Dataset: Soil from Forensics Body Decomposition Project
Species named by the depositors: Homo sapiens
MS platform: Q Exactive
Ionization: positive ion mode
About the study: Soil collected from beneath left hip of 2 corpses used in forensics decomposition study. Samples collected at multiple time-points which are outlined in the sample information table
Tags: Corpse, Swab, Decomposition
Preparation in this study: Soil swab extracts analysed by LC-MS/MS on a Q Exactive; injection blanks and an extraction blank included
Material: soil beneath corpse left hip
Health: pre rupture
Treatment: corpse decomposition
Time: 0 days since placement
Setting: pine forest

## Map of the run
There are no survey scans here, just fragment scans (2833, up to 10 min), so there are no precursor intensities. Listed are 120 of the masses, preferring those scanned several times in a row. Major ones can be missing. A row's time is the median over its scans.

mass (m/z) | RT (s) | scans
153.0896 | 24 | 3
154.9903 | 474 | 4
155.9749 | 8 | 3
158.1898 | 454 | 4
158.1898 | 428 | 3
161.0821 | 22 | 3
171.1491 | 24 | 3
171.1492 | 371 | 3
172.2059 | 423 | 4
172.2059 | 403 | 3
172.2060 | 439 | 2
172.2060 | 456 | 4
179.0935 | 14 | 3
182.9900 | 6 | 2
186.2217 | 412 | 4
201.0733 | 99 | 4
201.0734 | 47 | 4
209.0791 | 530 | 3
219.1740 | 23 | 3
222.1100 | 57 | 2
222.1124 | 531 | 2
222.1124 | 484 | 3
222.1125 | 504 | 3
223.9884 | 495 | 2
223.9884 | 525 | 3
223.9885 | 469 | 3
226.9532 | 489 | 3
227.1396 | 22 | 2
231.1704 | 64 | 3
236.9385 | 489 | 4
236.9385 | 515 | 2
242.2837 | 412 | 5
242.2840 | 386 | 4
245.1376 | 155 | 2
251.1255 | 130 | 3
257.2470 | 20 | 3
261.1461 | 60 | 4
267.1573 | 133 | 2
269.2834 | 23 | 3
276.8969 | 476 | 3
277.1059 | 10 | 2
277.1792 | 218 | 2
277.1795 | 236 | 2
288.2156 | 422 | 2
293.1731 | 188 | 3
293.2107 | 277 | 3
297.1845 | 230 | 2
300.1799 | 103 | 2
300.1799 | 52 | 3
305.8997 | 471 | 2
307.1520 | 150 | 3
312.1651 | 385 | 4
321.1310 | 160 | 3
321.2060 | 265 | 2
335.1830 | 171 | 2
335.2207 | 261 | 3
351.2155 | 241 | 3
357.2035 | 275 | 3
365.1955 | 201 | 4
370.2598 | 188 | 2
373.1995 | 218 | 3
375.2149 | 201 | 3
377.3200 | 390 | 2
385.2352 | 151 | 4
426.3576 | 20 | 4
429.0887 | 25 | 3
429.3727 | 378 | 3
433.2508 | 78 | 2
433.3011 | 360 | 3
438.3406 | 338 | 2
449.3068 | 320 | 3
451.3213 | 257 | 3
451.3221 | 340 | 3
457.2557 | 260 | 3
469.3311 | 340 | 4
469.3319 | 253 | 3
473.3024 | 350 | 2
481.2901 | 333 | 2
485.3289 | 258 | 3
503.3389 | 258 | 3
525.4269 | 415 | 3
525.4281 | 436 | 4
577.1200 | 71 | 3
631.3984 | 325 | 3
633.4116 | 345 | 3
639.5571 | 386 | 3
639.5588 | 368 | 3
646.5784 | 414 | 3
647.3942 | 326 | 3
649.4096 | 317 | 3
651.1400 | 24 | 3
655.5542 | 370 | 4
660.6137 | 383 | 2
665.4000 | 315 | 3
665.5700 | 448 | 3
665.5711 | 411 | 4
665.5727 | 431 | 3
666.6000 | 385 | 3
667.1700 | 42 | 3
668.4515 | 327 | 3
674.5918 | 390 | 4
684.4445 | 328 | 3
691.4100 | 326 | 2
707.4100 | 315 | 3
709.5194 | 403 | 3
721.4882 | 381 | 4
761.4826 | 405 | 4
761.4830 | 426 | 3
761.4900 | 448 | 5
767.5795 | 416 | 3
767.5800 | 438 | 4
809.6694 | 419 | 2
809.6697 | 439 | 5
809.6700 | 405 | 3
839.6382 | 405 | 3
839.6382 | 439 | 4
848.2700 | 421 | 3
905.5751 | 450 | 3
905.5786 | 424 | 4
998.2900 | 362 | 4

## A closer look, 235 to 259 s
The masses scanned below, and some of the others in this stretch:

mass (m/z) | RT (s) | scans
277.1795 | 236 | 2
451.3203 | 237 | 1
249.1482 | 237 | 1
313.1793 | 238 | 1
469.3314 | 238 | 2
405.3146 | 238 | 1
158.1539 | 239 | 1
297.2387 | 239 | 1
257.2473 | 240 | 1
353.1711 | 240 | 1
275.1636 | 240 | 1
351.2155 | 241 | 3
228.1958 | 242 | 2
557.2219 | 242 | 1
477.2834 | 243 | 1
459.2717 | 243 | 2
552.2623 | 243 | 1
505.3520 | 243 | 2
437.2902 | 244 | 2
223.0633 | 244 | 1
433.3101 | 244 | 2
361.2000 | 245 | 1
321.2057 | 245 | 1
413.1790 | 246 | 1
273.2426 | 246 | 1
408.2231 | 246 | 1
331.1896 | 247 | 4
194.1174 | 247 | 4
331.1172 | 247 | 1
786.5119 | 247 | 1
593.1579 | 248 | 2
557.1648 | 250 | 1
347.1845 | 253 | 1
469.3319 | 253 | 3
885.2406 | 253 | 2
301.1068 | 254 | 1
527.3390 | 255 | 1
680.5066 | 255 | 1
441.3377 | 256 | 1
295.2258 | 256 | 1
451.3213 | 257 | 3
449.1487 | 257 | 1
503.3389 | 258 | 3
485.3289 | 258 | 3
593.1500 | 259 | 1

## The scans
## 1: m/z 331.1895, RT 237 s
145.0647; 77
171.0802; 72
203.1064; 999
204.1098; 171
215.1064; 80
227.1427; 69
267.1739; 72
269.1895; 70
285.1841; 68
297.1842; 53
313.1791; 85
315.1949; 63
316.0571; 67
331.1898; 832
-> Tentatively 15-Hydroxy-7-oxodehydroabietic acid, CC(C)(O)c1ccc2c(c1)C(=O)CC1C(C)(C(=O)O)CCCC21C (C20H26O4, [M+H]+).
Peaks:
  145.0647 C10H9O+
  171.0802 C12H11O+
  203.1064 C13H15O2+
  215.1064 C14H15O2+
  227.1427 C16H19O+
  267.1739 C19H23O+
  269.1895 C19H25O+
  285.1841 C19H25O2+
  313.1791 C20H25O3+
  331.1898 C20H27O4+ precursor
Structure candidates for C20H26O4 [M+H]+, most likely first:
  15-Hydroxy-7-oxodehydroabietic acid, CC(C)(O)c1ccc2c(c1)C(=O)CC1C(C)(C(=O)O)CCCC21C: 0.61
  none of these: 0.39

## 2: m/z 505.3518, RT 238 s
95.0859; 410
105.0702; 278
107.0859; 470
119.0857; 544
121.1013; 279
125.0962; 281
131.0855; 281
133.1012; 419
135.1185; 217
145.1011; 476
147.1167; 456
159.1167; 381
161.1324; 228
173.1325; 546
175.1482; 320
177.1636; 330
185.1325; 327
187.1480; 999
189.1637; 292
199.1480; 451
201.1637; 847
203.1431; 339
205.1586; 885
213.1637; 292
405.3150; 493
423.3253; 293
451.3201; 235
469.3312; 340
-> C30H49O6+; most likely C30H48O6 as [M+H]+. No structure assigned.
Peaks:
  95.0859 C7H11+
  105.0702 C8H9+
  107.0859 C8H11+
  119.0857 C9H11+
  125.0962 C8H13O+
  131.0855 C10H11+
  145.1011 C11H13+
  147.1167 C11H15+
  159.1167 C12H15+
  161.1324 C12H17+
  173.1325 C13H17+
  175.1482 C13H19+
  177.1636 C13H21+
  185.1325 C14H17+
  187.1480 C14H19+
  189.1637 C14H21+
  199.1480 C15H19+
  201.1637 C15H21+
  203.1431 C14H19O+
  205.1586 C14H21O+
  213.1637 C16H21+
  405.3150 C29H41O+
  423.3253 C29H43O2+
  451.3201 C30H43O3+
  469.3312 C30H45O4+
Structure candidates for C30H48O6 [M+H]+, most likely first:
  Myrianthic acid, CC1CCC2(C(=O)O)CCC3(C)C(=CCC4C5(C)CC(O)C(O)C(C)(CO)C5CCC43C)C2C1(C)O: 0.15
  Arjungenin, CC1(C)CCC2(C(=O)O)CCC3(C)C(=CCC4C5(C)CC(O)C(O)C(C)(CO)C5CCC43C)C2C1O: 0.10
  1,2,3,19-Tetrahydroxyurs-12-en-28-oic acid, CC1CCC2(C(=O)O)CCC3(C)C(=CCC4C5(C)C(O)C(O)C(O)C(C)(C)C5CCC43C)C2C1(C)O: 0.04
  none of these: 0.71

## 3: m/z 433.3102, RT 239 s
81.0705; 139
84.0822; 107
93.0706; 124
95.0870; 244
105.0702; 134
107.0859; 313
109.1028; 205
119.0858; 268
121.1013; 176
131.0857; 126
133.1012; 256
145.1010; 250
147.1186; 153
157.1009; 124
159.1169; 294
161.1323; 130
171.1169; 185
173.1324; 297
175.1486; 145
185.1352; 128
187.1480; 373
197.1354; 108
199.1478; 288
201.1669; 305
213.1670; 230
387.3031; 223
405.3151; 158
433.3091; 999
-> Losses from the precursor: CO to 405.3151. Fragments with one fitting formula: 173.1324 C13H17+, 171.1169 C13H15+, 161.1323 C12H17+, 159.1169 C12H15+, 157.1009 C12H13+, 145.1010 C11H13+, 131.0857 C10H11+, 119.0858 C9H11+, 107.0859 C8H11+, 105.0702 C8H9+, 93.0706 C7H9+, 81.0705 C6H9+.

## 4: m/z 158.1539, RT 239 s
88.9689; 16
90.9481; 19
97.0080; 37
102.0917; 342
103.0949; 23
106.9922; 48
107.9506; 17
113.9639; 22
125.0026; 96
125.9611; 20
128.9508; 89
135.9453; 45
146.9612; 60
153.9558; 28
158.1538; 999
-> Tentative composition C9H20NO+.

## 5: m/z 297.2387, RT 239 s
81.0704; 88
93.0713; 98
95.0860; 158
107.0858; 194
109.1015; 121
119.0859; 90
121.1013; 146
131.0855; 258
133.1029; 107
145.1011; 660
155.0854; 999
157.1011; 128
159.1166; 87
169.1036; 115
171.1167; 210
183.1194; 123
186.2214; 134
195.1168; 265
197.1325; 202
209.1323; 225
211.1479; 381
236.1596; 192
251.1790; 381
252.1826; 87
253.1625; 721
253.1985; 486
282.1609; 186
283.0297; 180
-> Fragments with one fitting formula: 95.0860 C7H11+, 81.0704 C6H9+.

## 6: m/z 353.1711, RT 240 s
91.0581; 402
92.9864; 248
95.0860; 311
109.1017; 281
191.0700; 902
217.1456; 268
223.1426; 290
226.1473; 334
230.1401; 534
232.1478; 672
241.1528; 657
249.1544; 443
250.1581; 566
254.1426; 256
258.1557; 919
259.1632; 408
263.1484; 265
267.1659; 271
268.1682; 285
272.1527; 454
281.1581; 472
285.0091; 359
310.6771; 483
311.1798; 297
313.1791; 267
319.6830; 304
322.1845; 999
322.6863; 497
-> Fragments with one fitting formula: 109.1017 C8H13+, 95.0860 C7H11+.

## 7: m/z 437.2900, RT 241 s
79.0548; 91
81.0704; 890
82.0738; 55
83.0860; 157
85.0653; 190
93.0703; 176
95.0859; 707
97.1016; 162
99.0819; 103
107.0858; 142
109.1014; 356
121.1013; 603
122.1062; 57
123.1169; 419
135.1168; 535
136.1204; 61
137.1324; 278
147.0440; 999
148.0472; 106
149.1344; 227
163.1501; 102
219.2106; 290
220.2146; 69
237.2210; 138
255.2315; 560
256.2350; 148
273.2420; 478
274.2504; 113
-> C25H41O6+; most likely C25H40O6 as [M+H]+. No structure assigned.
Peaks:
  79.0548 C6H7+
  81.0704 C6H9+
  83.0860 C6H11+
  85.0653 C5H9O+
  93.0703 C7H9+
  95.0859 C7H11+
  97.1016 C7H13+
  107.0858 C8H11+
  109.1014 C8H13+
  123.1169 C9H15+
  135.1168 C10H15+
  137.1324 C10H17+
  147.0440 C9H7O2+
  219.2106 C16H27+
  237.2210 C16H29O+
  255.2315 C16H31O2+
  273.2420 C16H33O3+
Structure candidates for C25H40O6 [M+H]+, most likely first:
  O=C(C=Cc1ccc(O)cc1)OC(CCCCCCO)CCCCCCCC(O)CO (in silico): 0.15
  none of these: 0.85

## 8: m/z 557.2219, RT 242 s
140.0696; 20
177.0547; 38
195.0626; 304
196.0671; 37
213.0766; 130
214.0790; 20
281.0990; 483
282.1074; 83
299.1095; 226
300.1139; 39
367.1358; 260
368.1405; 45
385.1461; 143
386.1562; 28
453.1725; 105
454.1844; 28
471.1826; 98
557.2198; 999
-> Likely CC(O)CC(=O)OC(C)CC(=O)OC(C)CC(=O)OC(C)CC(=O)OC(C)CC(=O)OC(C)CC(=O)O (C24H38O13, [M+Na]+). Class: Carboxylic acids and derivatives.
Peaks:
  177.0547 C10H9O3+
  195.0626 C8H12NaO4+
  213.0766 C10H13O5+
  281.0990 C12H18NaO6+
  299.1095 C12H20NaO7+
  367.1358 C16H24NaO8+
  385.1461 C16H26NaO9+
  453.1725 C20H30NaO10+
  471.1826 C20H32NaO11+
  557.2198 C24H38NaO13+ precursor
Structure candidates for C24H38O13 [M+Na]+, most likely first:
  CC(O)CC(=O)OC(C)CC(=O)OC(C)CC(=O)OC(C)CC(=O)OC(C)CC(=O)OC(C)CC(=O)O: 0.78
  none of these: 0.22

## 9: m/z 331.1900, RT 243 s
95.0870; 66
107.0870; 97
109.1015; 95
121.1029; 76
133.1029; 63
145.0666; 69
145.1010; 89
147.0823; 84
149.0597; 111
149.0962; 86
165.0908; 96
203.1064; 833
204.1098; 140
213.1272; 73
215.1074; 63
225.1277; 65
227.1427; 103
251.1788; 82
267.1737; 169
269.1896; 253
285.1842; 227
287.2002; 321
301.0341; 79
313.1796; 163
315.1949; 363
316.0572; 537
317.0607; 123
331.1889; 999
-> C20H27O4+; most likely C20H26O4 as [M+H]+. No structure assigned.
Peaks:
  109.1015 C8H13+
  145.1010 C11H13+
  149.0597 C9H9O2+
  149.0962 C10H13O+
  165.0908 C10H13O2+
  203.1064 C13H15O2+
  213.1272 C15H17O+
  215.1074 C14H15O2+
  225.1277 C16H17O+
  227.1427 C16H19O+
  251.1788 C19H23+
  267.1737 C19H23O+
  269.1896 C19H25O+
  285.1842 C19H25O2+
  287.2002 C19H27O2+
  313.1796 C20H25O3+
  331.1889 C20H27O4+ precursor

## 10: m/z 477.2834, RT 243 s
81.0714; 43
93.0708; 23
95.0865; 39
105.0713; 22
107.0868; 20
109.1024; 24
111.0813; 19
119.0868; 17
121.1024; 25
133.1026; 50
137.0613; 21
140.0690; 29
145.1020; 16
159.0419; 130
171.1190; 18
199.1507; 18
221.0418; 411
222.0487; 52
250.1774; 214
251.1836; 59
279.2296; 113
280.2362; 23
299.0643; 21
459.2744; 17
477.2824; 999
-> Tentative composition C25H42NaO7+. This ion alone may not settle the call.
Peaks:
  93.0708 C7H9+
  95.0865 C7H11+
  111.0813 C7H11O+
  145.1020 C11H13+
  159.0419 C8H8NaO2+
  221.0418 C9H10NaO5+
  279.2296 C16H32NaO2+
  459.2744 C25H40NaO6+
  477.2824 C25H42NaO7+ precursor

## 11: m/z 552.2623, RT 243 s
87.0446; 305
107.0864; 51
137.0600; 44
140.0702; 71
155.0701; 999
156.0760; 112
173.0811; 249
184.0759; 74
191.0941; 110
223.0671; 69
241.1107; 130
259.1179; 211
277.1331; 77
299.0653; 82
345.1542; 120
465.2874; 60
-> Likely CC(O)CC(=O)OC(C)CC(=O)OC(C)CC(=O)OC(C)CC(=O)OC(C)CC(=O)OC(C)CC(=O)O (C24H38O13, [M+NH4]+).
Peaks:
  87.0446 C4H7O2+
  107.0864 C8H11+
  137.0600 C8H9O2+
  155.0701 C8H11O3+
  173.0811 C8H13O4+
  184.0759 C12H10NO+
  191.0941 C11H13NO2+•
  241.1107 C15H15NO2+•
  259.1179 C12H19O6+
  345.1542 C16H25O8+
Structure candidates for C24H38O13 [M+NH4]+, most likely first:
  CC(O)CC(=O)OC(C)CC(=O)OC(C)CC(=O)OC(C)CC(=O)OC(C)CC(=O)OC(C)CC(=O)O: 0.73
  none of these: 0.27

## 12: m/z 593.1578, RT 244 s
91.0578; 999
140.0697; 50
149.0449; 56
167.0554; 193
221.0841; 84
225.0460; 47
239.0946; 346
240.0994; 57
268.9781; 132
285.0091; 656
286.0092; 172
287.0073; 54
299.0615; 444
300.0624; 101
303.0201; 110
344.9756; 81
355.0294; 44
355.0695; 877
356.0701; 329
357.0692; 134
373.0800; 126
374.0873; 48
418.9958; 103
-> Reads as siloxane background ion.

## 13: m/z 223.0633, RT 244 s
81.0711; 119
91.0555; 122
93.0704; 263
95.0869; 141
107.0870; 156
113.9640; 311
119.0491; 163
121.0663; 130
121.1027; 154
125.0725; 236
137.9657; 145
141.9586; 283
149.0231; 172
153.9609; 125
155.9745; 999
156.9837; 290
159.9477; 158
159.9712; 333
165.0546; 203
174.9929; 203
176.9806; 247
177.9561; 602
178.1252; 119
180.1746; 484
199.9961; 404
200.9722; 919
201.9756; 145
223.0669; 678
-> Fragments with one fitting formula: 93.0704 C7H9+.

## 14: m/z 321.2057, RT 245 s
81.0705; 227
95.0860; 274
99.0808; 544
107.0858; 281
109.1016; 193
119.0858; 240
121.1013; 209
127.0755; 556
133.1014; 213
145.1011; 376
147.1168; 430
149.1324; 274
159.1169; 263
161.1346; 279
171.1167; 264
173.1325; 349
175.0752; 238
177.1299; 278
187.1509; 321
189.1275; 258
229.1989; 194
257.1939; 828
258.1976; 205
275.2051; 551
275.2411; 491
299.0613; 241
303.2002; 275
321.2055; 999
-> C19H29O4+; most likely C19H28O4 as [M+H]+. No structure assigned.
Peaks:
  81.0705 C6H9+
  95.0860 C7H11+
  99.0808 C6H11O+
  107.0858 C8H11+
  109.1016 C8H13+
  119.0858 C9H11+
  127.0755 C7H11O2+
  145.1011 C11H13+
  147.1168 C11H15+
  149.1324 C11H17+
  159.1169 C12H15+
  171.1167 C13H15+
  173.1325 C13H17+
  175.0752 C11H11O2+
  189.1275 C13H17O+
  321.2055 C19H29O4+ precursor

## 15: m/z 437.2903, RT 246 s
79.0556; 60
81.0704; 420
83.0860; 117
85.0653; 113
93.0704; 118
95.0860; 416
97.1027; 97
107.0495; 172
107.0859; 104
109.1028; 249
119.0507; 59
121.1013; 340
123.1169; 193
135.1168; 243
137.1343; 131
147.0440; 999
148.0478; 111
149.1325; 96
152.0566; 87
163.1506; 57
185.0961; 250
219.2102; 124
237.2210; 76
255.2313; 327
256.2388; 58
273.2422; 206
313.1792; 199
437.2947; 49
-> C25H41O6+; most likely C25H40O6 as [M+H]+. No structure assigned.
Peaks:
  81.0704 C6H9+
  83.0860 C6H11+
  85.0653 C5H9O+
  93.0704 C7H9+
  95.0860 C7H11+
  107.0495 C7H7O+
  107.0859 C8H11+
  123.1169 C9H15+
  135.1168 C10H15+
  147.0440 C9H7O2+
  149.1325 C11H17+
  185.0961 C13H13O+
  219.2102 C16H27+
  237.2210 C16H29O+
  255.2313 C16H31O2+
  273.2422 C16H33O3+
  437.2947 C25H41O6+ precursor
Structure candidates for C25H40O6 [M+H]+, most likely first:
  O=C(C=Cc1ccc(O)cc1)OC(CCCCCCO)CCCCCCCC(O)CO (in silico): 0.15
  none of these: 0.85

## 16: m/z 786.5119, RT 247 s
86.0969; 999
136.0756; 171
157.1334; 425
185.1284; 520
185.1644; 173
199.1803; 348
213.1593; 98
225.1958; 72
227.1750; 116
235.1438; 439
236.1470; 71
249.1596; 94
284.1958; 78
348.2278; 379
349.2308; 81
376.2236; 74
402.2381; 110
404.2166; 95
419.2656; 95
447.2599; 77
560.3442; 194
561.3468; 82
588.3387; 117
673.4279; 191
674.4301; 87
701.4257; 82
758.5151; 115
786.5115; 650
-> Tentative composition C41H68N7O8+.
Peaks:
  86.0969 C5H12N+
  136.0756 C8H10NO+
  157.1334 C8H17N2O+
  185.1284 C9H17N2O2+
  185.1644 C10H21N2O+
  199.1803 C11H23N2O+
  213.1593 C11H21N2O2+
  225.1958 C13H25N2O+
  227.1750 C12H23N2O2+
  235.1438 C13H19N2O2+
  249.1596 C14H21N2O2+
  348.2278 C19H30N3O3+
  402.2381 C22H32N3O4+
  447.2599 C23H35N4O5+
  560.3442 C29H46N5O6+
  588.3387 C30H46N5O7+
  673.4279 C35H57N6O7+
  701.4257 C36H57N6O8+
  758.5151 C40H68N7O7+
  786.5115 C41H68N7O8+ precursor

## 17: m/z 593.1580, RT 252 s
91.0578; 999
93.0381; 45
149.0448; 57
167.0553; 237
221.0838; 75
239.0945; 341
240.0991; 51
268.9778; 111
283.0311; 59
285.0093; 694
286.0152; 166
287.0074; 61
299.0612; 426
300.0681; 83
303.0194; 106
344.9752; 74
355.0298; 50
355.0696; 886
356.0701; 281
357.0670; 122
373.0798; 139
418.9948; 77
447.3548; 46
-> Reads as siloxane background ion.

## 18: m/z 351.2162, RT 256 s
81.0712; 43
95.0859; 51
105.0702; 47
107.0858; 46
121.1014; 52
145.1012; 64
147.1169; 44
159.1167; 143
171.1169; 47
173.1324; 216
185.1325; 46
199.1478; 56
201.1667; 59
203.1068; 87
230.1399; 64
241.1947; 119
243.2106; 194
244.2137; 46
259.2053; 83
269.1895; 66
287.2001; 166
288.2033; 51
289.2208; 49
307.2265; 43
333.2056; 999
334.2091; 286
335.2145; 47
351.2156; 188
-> Ion formula C20H31O5+; adduct and structure open.
Peaks:
  95.0859 C7H11+
  105.0702 C8H9+
  107.0858 C8H11+
  145.1012 C11H13+
  147.1169 C11H15+
  159.1167 C12H15+
  171.1169 C13H15+
  173.1324 C13H17+
  185.1325 C14H17+
  199.1478 C15H19+
  203.1068 C13H15O2+
  241.1947 C18H25+
  243.2106 C18H27+
  259.2053 C18H27O+
  269.1895 C19H25O+
  287.2001 C19H27O2+
  307.2265 C19H31O3+
  333.2056 C20H29O4+
  351.2156 C20H31O5+ precursor

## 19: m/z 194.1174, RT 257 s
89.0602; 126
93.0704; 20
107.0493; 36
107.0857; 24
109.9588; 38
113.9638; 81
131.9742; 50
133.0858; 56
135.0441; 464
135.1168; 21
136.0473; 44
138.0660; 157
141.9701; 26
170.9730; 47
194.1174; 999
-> Ion formula C11H16NO2+; adduct and structure open.
Peaks:
  93.0704 C7H9+
  107.0493 C7H7O+
  107.0857 C8H11+
  135.0441 C8H7O2+
  135.1168 C10H15+
  194.1174 C11H16NO2+ precursor

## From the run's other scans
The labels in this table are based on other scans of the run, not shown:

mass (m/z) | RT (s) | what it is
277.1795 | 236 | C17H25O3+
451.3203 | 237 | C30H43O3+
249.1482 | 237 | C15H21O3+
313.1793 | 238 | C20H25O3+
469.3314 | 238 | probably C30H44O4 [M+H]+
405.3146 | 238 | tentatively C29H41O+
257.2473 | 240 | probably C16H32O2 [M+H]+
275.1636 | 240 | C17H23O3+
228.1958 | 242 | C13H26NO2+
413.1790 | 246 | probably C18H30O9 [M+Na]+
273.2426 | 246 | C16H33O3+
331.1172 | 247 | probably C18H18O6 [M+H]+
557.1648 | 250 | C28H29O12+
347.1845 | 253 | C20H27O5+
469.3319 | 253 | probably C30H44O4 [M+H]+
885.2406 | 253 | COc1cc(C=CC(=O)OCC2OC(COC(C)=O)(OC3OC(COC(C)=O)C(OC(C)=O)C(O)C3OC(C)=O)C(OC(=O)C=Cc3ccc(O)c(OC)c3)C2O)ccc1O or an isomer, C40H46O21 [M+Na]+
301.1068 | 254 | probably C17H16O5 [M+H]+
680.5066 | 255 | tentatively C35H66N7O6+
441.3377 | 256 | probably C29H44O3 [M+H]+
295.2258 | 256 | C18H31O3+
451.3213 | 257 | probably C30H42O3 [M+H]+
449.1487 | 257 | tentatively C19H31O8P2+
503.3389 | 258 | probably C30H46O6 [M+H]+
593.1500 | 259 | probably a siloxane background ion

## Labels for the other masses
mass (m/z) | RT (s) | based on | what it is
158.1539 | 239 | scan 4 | tentatively C9H20NO+
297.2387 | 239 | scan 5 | unknown
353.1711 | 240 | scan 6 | unknown
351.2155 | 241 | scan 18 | C20H31O5+
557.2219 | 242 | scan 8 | likely CC(O)CC(=O)OC(C)CC(=O)OC(C)CC(=O)OC(C)CC(=O)OC(C)CC(=O)OC(C)CC(=O)O, C24H38O13 [M+Na]+, usually a lab contaminant
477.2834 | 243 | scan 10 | tentatively C25H42NaO7+
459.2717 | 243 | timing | probably [M+Na]+ of the molecule that gives 437.2902 (C25H40O6)
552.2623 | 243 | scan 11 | likely CC(O)CC(=O)OC(C)CC(=O)OC(C)CC(=O)OC(C)CC(=O)OC(C)CC(=O)OC(C)CC(=O)O, C24H38O13 [M+NH4]+, usually a lab contaminant
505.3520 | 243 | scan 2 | probably C30H48O6 [M+H]+
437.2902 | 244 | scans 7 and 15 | probably C25H40O6 [M+H]+
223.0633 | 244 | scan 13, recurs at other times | unknown (perhaps background, or a peak's tail)
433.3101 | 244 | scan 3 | unknown
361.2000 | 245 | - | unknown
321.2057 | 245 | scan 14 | probably C19H28O4 [M+H]+
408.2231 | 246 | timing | probably [M+NH4]+ of the molecule that gives 413.1790 (C18H30O9)
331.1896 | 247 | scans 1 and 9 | tentatively 15-Hydroxy-7-oxodehydroabietic acid, C20H26O4 [M+H]+
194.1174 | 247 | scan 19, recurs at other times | C11H16NO2+ (perhaps background, or a peak's tail)
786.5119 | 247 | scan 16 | tentatively C41H68N7O8+
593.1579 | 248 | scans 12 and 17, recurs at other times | probably a siloxane background ion (perhaps background, or a peak's tail)
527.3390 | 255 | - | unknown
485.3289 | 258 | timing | probably [M+H-H2O]+ of the molecule that gives 503.3389 (C30H46O6)

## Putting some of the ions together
- At 244 s, 2 masses probably come from one molecule, C25H40O6: 437.2902 [M+H]+ and 459.2717 [M+Na]+.
- At 246 s, 2 masses probably come from one molecule, C18H30O9: 413.1790 [M+Na]+ and 408.2231 [M+NH4]+.
- At 258 s, 2 masses probably come from one molecule, C30H46O6: 503.3389 [M+H]+ and 485.3289 [M+H-H2O]+.